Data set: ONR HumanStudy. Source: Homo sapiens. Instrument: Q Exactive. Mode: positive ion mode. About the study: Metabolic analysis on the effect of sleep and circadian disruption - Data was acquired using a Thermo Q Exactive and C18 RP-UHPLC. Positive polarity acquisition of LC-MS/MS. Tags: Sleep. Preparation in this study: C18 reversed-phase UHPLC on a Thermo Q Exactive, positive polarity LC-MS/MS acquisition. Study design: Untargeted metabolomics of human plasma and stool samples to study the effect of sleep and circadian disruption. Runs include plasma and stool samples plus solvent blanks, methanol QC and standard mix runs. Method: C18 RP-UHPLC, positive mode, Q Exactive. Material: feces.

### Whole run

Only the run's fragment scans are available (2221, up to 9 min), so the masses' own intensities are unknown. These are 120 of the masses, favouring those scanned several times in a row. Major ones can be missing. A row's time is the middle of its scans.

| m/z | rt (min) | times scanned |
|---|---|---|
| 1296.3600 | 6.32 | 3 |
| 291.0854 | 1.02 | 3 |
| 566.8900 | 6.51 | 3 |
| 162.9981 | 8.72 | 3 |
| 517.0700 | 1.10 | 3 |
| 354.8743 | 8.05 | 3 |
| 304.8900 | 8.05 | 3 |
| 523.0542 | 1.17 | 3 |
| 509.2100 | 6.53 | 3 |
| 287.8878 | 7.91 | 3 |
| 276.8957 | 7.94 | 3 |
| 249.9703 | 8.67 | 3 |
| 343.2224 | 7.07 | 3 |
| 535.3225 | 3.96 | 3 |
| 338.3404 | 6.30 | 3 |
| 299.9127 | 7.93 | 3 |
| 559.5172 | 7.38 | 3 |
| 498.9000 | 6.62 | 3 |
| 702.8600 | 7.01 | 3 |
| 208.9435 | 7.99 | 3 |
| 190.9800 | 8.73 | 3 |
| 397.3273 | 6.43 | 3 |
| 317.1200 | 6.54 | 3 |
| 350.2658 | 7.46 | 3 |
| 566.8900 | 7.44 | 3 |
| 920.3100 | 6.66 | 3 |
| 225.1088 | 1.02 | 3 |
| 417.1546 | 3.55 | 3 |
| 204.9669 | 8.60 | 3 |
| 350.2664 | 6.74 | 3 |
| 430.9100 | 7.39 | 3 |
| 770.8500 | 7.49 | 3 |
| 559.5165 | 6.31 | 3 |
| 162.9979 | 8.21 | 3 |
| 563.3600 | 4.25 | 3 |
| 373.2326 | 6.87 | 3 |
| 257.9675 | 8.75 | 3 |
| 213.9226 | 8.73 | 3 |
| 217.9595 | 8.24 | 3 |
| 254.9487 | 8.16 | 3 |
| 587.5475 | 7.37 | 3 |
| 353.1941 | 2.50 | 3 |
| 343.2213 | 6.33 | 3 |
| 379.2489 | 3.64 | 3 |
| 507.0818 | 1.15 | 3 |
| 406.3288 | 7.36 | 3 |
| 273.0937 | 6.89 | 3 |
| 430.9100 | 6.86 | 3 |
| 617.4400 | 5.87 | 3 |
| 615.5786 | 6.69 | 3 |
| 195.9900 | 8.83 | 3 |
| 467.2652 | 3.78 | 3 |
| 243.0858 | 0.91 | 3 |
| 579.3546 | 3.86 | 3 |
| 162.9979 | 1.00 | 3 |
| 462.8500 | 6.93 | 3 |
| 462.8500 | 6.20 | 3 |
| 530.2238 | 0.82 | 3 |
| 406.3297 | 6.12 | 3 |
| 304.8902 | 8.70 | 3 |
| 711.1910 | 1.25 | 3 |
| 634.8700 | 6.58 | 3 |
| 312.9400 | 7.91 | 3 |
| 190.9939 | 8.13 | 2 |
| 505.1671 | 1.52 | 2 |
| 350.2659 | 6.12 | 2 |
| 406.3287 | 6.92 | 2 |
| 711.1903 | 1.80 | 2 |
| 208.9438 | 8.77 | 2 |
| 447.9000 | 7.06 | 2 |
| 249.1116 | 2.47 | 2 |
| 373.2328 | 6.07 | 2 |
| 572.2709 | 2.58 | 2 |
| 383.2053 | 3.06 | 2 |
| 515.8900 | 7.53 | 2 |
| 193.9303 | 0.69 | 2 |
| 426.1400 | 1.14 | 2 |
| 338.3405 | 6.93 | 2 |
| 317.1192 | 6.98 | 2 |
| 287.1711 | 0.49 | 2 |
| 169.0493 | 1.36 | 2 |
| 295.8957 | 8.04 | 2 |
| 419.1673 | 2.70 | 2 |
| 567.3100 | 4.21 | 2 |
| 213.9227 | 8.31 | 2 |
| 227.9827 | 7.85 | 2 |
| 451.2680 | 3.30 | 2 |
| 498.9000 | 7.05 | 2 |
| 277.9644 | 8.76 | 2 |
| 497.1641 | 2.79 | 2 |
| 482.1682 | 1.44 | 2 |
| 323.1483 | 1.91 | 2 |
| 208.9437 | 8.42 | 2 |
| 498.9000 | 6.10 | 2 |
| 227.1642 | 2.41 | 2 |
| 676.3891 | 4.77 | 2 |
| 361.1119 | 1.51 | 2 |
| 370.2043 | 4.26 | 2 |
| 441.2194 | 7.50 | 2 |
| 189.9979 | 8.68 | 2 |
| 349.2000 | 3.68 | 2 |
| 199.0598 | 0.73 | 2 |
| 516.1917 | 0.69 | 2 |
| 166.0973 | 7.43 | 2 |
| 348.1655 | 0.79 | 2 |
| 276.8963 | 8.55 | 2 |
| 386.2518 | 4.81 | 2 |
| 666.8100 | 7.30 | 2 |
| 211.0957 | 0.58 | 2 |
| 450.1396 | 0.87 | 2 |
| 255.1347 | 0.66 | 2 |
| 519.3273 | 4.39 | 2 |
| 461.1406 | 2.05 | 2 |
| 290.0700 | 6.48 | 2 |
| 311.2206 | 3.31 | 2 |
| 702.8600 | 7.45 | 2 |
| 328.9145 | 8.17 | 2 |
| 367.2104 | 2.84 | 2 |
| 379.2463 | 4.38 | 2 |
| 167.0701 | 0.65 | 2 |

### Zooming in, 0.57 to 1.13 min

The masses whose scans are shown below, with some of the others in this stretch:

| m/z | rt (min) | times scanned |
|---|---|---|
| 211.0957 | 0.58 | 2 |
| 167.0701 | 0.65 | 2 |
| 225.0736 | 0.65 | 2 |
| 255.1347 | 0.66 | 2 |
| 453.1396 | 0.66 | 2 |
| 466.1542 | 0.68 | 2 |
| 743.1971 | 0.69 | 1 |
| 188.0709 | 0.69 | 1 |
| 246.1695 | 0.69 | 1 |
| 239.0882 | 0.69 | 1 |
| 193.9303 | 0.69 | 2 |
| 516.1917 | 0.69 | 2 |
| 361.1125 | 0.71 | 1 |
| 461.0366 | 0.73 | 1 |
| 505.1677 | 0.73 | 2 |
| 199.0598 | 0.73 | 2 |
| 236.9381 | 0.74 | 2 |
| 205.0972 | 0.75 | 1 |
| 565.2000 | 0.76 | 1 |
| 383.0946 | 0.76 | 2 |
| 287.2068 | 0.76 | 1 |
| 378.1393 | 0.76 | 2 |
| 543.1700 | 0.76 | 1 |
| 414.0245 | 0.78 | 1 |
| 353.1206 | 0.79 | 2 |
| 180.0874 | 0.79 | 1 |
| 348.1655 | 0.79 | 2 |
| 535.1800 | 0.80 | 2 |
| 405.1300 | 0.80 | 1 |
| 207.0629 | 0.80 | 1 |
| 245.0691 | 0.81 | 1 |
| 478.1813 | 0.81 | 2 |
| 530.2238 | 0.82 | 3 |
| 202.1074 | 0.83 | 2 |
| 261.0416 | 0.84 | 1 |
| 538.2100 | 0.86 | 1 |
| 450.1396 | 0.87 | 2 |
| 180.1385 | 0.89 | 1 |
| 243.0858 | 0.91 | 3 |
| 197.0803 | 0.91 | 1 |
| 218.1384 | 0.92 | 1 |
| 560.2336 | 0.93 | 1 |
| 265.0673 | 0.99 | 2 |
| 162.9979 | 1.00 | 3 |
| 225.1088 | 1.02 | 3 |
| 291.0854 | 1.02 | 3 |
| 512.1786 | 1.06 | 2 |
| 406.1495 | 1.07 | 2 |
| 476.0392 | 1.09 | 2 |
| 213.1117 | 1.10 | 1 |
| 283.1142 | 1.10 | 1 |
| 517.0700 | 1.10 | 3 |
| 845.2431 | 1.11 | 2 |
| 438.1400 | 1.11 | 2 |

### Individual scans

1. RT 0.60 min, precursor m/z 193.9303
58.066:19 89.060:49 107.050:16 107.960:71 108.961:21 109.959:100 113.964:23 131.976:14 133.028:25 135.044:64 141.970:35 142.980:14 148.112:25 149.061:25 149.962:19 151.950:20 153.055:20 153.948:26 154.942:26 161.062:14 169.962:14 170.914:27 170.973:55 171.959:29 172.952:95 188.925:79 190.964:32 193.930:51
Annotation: Likely inorganic or metal-containing ion. (p = 0.80)

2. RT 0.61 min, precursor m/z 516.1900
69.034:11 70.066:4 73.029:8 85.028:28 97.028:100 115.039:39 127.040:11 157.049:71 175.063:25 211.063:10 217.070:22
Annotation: The ion is C19H34NO15+. (p = 0.99).
Fragment ions: 217.070 C9H13O6+ | 157.049 C7H9O4+ | 127.040 C6H7O3+ | 115.039 C5H7O3+ | 97.028 C5H5O2+ | 85.028 C4H5O2+ | 73.029 C3H5O2+ | 69.034 C4H5O+

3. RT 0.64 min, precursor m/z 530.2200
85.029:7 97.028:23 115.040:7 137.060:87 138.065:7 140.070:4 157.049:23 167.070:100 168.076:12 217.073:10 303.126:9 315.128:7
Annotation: Likely formula C24H32O12 ([M+NH4]+, ion C24H36NO12+). (p = 0.96).
Fragment ions: 315.128 C11H23O10+ | 303.126 C10H23O10+ | 167.070 C9H11O3+ | 157.049 C7H9O4+ | 137.060 C8H9O2+ | 115.040 C5H7O3+ | 97.028 C5H5O2+ | 85.029 C4H5O2+

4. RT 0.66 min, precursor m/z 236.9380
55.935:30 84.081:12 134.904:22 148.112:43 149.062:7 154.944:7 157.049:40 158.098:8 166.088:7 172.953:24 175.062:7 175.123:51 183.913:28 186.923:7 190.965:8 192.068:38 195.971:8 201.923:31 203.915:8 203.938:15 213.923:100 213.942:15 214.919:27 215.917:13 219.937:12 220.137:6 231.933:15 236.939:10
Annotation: Likely inorganic or metal-containing ion. This scan alone may not settle the call. (p = 0.78)

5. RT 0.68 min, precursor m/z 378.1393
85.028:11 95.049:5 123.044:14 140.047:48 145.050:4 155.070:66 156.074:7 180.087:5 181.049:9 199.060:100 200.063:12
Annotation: Glucosyringic acid, COc1cc(C(=O)O)cc(OC)c1OC1OC(CO)C(O)C(O)C1O or a close isomer (C15H20O10, [M+NH4]+). (p = 0.94). Likely class: Tannins.
Fragment ions: 199.060 C9H11O5+ | 181.049 C9H9O4+ | 180.087 C6H14NO5+ | 155.070 C8H11O3+ | 145.050 C6H9O4+ | 123.044 C7H7O2+ | 95.049 C6H7O+ | 85.028 C4H5O2+
Chance of each structure for C15H20O10 [M+NH4]+: Glucosyringic acid, COc1cc(C(=O)O)cc(OC)c1OC1OC(CO)C(O)C(O)C1O, p=0.40 | Benzoic acid + 1O, 2MeO, O-Hex, COc1cc(C(=O)OC2OC(CO)C(O)C(O)C2O)cc(OC)c1O, p=0.12 | something else, p=0.48

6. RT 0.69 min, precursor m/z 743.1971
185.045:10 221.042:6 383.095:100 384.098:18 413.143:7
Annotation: Elutes with scan 5, and together they fit one molecule, C15H20O10, as [M+NH4]+ there and [2M+Na]+ here. So this ion is probably C30H40NaO20+.
Fragment ions: 221.042 C9H10NaO5+ | 185.045 C8H9O5+

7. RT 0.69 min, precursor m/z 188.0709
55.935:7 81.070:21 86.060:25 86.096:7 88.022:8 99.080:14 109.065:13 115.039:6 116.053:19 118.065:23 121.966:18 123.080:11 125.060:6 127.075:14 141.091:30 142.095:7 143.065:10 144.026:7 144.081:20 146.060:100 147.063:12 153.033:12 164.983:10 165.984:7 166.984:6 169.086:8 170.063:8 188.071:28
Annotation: Best ion formula, uncertain: C11H10NO2+.

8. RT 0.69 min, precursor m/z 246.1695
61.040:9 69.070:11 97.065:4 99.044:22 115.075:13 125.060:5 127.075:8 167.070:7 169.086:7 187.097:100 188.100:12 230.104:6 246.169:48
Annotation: Best ion formula, uncertain: C12H24NO4+. (p = 0.59).
Fragment ions: 246.169 C12H24NO4+ (precursor) | 187.097 C9H15O4+ | 169.086 C9H13O3+ | 127.075 C7H11O2+ | 125.060 C7H9O2+ | 115.075 C6H11O2+ | 99.044 C5H7O2+ | 97.065 C6H9O+ | 69.070 C5H9+

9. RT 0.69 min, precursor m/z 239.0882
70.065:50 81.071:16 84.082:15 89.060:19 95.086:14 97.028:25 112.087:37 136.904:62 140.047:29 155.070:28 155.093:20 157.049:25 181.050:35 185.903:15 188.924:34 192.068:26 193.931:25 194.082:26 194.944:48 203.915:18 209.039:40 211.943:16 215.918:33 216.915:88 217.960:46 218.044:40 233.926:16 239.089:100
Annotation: Small ions: 95.086 C7H11+, 89.060 C4H9O2+, 81.071 C6H9+. Commonly read as 89.060 (polyethylene glycol unit), though other structures fit. Formula: undetermined. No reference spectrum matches.

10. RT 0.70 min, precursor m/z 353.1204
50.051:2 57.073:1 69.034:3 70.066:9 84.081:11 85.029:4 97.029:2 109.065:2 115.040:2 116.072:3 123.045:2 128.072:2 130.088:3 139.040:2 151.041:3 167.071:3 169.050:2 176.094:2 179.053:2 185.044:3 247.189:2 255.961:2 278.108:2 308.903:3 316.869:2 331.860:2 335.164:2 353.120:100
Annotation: Small ions: 123.045 C7H7O2+, 116.072 C5H10NO2+, 85.029 C4H5O2+, 84.081 C5H10N+, 70.066 C4H8N+. Commonly read as 84.081 (lysine or pipecolate immonium), 70.066 (proline immonium), though other structures fit. Formula: undetermined. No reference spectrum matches.

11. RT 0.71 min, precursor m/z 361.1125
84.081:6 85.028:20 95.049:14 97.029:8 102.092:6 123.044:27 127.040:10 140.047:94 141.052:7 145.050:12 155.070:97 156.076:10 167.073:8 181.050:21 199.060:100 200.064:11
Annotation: Elutes with scan 5, and together they fit one molecule, C15H20O10, as [M+NH4]+ there and [M+H]+ here. So this ion is probably C15H21O10+.
Fragment ions: 199.060 C9H11O5+ | 181.050 C9H9O4+ | 155.070 C8H11O3+ | 145.050 C6H9O4+ | 123.044 C7H7O2+ | 97.029 C5H5O2+ | 95.049 C6H7O+ | 85.028 C4H5O2+

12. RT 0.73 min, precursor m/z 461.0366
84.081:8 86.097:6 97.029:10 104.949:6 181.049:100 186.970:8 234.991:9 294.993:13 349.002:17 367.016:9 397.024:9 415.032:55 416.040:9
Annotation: Precursor loses CH2O2 to 415.032. Small ions: 86.097 C5H12N+, 84.081 C5H10N+. Ranked ion formulas (unconfirmed): C12H19N2O13P2+, score 0.13. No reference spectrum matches.

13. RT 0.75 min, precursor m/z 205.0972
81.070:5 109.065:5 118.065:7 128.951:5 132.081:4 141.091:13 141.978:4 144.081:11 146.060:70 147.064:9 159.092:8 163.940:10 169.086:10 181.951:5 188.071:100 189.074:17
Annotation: [M+H]+ of C11H12N2O2. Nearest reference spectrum Tryptophan, NC(Cc1c[nH]c2ccccc12)C(=O)O; the fit is partial, so an isomer is as likely. The spectrum does not separate it from O=C(O)CNCc1c[nH]c2ccccc12. Belongs to Indoles and derivatives.
Fragment ions: 188.071 C11H10NO2+ | 159.092 C10H11N2+ | 146.060 C9H8NO+ | 144.081 C10H10N+ | 132.081 C9H10N+ | 118.065 C8H8N+

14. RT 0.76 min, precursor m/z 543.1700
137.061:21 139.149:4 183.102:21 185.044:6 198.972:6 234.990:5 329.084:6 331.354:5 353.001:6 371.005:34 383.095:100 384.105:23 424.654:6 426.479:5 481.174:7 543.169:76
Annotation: Likely formula C22H32O14 ([M+Na]+, ion C22H32NaO14+). This ion alone may not settle the call. (p = 0.81).
Fragment ions: 543.169 C22H32NaO14+ (precursor) | 353.001 C10H9O14+ | 185.044 C8H9O5+ | 183.102 C10H15O3+ | 139.149 C10H19+

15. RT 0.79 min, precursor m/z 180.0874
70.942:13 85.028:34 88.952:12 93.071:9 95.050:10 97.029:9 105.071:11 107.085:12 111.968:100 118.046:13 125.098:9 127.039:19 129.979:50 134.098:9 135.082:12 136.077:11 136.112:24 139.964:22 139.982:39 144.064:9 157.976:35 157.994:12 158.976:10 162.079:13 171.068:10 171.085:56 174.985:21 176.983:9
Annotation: Best ion formula, uncertain: C6H14NO5+. This spectrum alone may not be enough to confirm it. Some main peaks are unassigned, so the spectrum may be mixed.

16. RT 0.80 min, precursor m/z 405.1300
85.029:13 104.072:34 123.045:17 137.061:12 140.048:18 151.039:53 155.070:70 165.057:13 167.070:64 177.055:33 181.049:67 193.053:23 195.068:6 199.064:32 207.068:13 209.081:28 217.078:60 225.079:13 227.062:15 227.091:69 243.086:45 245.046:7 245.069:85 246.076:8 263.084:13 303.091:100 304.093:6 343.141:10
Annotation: Small ions: 104.072 C4H10NO2+, 85.029 C4H5O2+. Formula: undetermined. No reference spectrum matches.

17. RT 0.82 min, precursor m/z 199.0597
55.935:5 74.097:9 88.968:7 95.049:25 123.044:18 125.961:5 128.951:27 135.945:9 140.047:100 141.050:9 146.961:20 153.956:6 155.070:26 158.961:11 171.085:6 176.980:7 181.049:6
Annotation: Tentatively Syringic acid, COc1cc(C(=O)O)cc(OC)c1O or a related isomer (C9H10O5, [M+H]+). (p = 0.54).
Fragment ions: 181.049 C9H9O4+ | 155.070 C8H11O3+ | 123.044 C7H7O2+ | 95.049 C6H7O+
Chance of each structure for C9H10O5 [M+H]+: Syringic acid, COc1cc(C(=O)O)cc(OC)c1O, p=0.42 | 3-Hydroxy-4,5-dimethoxybenzoic acid, COc1cc(C(=O)O)cc(O)c1OC, p=0.18 | something else, p=0.40

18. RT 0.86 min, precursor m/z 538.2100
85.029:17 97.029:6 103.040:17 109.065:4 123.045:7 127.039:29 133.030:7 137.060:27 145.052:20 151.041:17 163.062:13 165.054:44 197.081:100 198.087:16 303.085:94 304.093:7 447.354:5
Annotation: Best ion formula, uncertain: C22H36NO14+. This scan alone may not settle the call. (p = 0.79).
Fragment ions: 197.081 C10H13O4+ | 165.054 C9H9O3+ | 163.062 C6H11O5+ | 137.060 C8H9O2+ | 133.030 C8H5O2+ | 127.039 C6H7O3+ | 123.045 C7H7O2+ | 109.065 C7H9O+ | 103.040 C4H7O3+ | 97.029 C5H5O2+ | 85.029 C4H5O2+

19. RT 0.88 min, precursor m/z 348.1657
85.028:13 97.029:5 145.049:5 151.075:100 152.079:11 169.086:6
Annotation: Likely COc1cc(CCO)ccc1OC1OC(CO)C(O)C(O)C1O or a close isomer (C15H22O8, [M+NH4]+). (p = 0.80). Likely class: Organooxygen compounds.
Fragment ions: 169.086 C9H13O3+ | 151.075 C9H11O2+ | 145.049 C6H9O4+ | 97.029 C5H5O2+ | 85.028 C4H5O2+
Chance of each structure for C15H22O8 [M+NH4]+: COc1cc(CCO)ccc1OC1OC(CO)C(O)C(O)C1O, p=0.12 | COc1cc(CCOC2OC(CO)C(O)C(O)C2O)ccc1O, p=0.08 | COc1ccc(CCO)cc1OC1OC(CO)C(O)C(O)C1O (in silico), p=0.03 | something else, p=0.77

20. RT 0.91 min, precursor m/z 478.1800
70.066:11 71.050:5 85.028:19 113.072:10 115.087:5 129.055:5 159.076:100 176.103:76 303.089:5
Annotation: Small ions: 113.072 C5H9N2O+, 85.028 C4H5O2+, 70.066 C4H8N+. Ranked ion formulas (unconfirmed): C26H28N3O4S+, score 0.12. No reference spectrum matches.

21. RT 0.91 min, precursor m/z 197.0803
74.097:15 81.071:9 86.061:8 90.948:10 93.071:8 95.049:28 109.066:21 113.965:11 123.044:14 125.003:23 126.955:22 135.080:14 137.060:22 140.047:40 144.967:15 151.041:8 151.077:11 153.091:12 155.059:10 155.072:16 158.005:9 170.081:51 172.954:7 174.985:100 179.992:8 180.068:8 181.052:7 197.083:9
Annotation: The ion is C10H13O4+. Some main peaks are unassigned, so the spectrum may be mixed.

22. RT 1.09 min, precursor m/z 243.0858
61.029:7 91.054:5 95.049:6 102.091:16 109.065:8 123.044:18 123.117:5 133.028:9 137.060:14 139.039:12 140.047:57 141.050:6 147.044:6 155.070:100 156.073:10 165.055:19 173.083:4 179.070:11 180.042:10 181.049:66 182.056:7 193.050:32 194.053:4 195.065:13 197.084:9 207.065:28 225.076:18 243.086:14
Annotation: Likely formula C11H14O6 ([M+H]+, ion C11H15O6+). (p = 0.98). Likely class: Organooxygen compounds.
Fragment ions: 243.086 C11H15O6+ (precursor) | 225.076 C11H13O5+ | 207.065 C11H11O4+ | 195.065 C10H11O4+ | 193.050 C10H9O4+ | 181.049 C9H9O4+ | 179.070 C10H11O3+ | 165.055 C9H9O3+ | 155.070 C8H11O3+ | 147.044 C9H7O2+ | 139.039 C7H7O3+ | 137.060 C8H9O2+ | 133.028 C8H5O2+ | 123.044 C7H7O2+ | 109.065 C7H9O+ | 95.049 C6H7O+ | 91.054 C7H7+ | 61.029 C2H5O2+
Chance of each structure for C11H14O6 [M+H]+: 2,3-dihydroxy-1-(4-hydroxy-3,5-dimethoxyphenyl)propan-1-one, COc1cc(C(=O)C(O)CO)cc(OC)c1O, p=0.48 | methyl 2-hydroxy-2-(4-hydroxy-3,5-dimethoxyphenyl)acetate, COC(=O)C(O)c1cc(OC)c(O)c(OC)c1, p=0.04 | something else, p=0.48

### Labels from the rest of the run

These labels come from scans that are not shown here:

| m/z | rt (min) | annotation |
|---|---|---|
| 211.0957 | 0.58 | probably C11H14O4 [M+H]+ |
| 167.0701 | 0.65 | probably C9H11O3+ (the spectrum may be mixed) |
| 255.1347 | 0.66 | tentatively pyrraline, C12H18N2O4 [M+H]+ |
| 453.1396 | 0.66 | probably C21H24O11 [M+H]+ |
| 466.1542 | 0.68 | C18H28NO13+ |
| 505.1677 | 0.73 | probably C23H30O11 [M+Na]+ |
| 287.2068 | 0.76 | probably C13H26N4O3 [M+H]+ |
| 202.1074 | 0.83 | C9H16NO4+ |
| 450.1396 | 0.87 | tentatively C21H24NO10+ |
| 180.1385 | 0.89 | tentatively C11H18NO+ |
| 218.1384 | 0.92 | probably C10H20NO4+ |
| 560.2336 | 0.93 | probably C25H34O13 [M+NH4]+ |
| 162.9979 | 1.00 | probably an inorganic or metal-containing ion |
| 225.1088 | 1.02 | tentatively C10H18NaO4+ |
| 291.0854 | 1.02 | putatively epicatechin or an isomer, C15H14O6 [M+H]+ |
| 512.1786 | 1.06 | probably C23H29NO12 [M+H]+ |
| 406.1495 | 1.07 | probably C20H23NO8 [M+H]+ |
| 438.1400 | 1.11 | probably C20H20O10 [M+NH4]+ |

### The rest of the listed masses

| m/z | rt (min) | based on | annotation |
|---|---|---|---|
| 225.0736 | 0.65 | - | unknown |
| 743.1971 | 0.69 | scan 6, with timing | probably [2M+Na]+ of the molecule that gives 378.1393 (Glucosyringic acid or an isomer) |
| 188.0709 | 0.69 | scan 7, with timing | probably [M+H-NH3]+ of the molecule that gives 205.0972 (tentatively Tryptophan or an isomer) |
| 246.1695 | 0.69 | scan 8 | tentatively C12H24NO4+ |
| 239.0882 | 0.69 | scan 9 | unknown |
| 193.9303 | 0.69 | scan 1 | probably an inorganic or metal-containing ion |
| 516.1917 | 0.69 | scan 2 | C19H34NO15+ |
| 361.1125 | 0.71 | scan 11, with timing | probably [M+H]+ of the molecule that gives 378.1393 (Glucosyringic acid or an isomer) |
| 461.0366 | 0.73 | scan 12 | unknown |
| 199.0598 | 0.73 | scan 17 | tentatively Syringic acid or an isomer, C9H10O5 [M+H]+ |
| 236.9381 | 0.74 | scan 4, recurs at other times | probably an inorganic or metal-containing ion (perhaps background, or a peak's tail) |
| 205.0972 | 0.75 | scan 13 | tentatively Tryptophan or an isomer, C11H12N2O2 [M+H]+ |
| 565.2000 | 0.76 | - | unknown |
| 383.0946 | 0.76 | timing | probably [M+Na]+ of the molecule that gives 378.1393 (Glucosyringic acid or an isomer) |
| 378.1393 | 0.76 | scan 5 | Glucosyringic acid or an isomer, C15H20O10 [M+NH4]+ |
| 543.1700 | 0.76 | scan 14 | probably C22H32O14 [M+Na]+ |
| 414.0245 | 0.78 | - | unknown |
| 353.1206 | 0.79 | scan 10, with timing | probably [M+Na]+ of the molecule that gives 348.1655 (likely COc1cc(CCO)ccc1OC1OC(CO)C(O)C(O)C1O or an isomer) |
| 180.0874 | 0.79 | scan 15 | tentatively C6H14NO5+ (the spectrum may be mixed) |
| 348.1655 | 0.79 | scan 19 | likely COc1cc(CCO)ccc1OC1OC(CO)C(O)C(O)C1O or an isomer, C15H22O8 [M+NH4]+ |
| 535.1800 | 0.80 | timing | probably [M+Na]+ of the molecule that gives 530.2238 (C24H32O12) |
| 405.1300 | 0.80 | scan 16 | unknown |
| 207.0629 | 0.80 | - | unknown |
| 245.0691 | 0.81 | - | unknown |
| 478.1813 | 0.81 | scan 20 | unknown |
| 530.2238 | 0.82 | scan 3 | probably C24H32O12 [M+NH4]+ |
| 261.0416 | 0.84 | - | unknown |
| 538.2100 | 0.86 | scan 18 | tentatively C22H36NO14+ |
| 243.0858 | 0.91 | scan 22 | probably C11H14O6 [M+H]+ |
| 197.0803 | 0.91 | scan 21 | probably C10H13O4+ (the spectrum may be mixed) |
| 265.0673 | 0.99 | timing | probably [M+Na]+ of the molecule that gives 243.0858 (C11H14O6) |
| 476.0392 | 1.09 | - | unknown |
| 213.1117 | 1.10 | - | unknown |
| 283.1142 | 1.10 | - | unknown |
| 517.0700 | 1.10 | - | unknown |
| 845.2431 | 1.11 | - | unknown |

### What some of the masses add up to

- At 0.75 min, 2 masses probably come from one molecule, tentatively Tryptophan or an isomer (C11H12N2O2): 205.0972 [M+H]+ and 188.0709 [M+H-NH3]+.
- At 0.76 min, 4 masses probably come from one molecule, Glucosyringic acid or an isomer (C15H20O10): 378.1393 [M+NH4]+, 361.1125 [M+H]+, 383.0946 [M+Na]+ and 743.1971 [2M+Na]+.
- At 0.79 min, 2 masses probably come from one molecule, likely COc1cc(CCO)ccc1OC1OC(CO)C(O)C(O)C1O or an isomer (C15H22O8): 348.1655 [M+NH4]+ and 353.1206 [M+Na]+.
- At 0.82 min, 2 masses probably come from one molecule, C24H32O12: 530.2238 [M+NH4]+ and 535.1800 [M+Na]+.
- At 0.91 min, 2 masses probably come from one molecule, C11H14O6: 243.0858 [M+H]+ and 265.0673 [M+Na]+.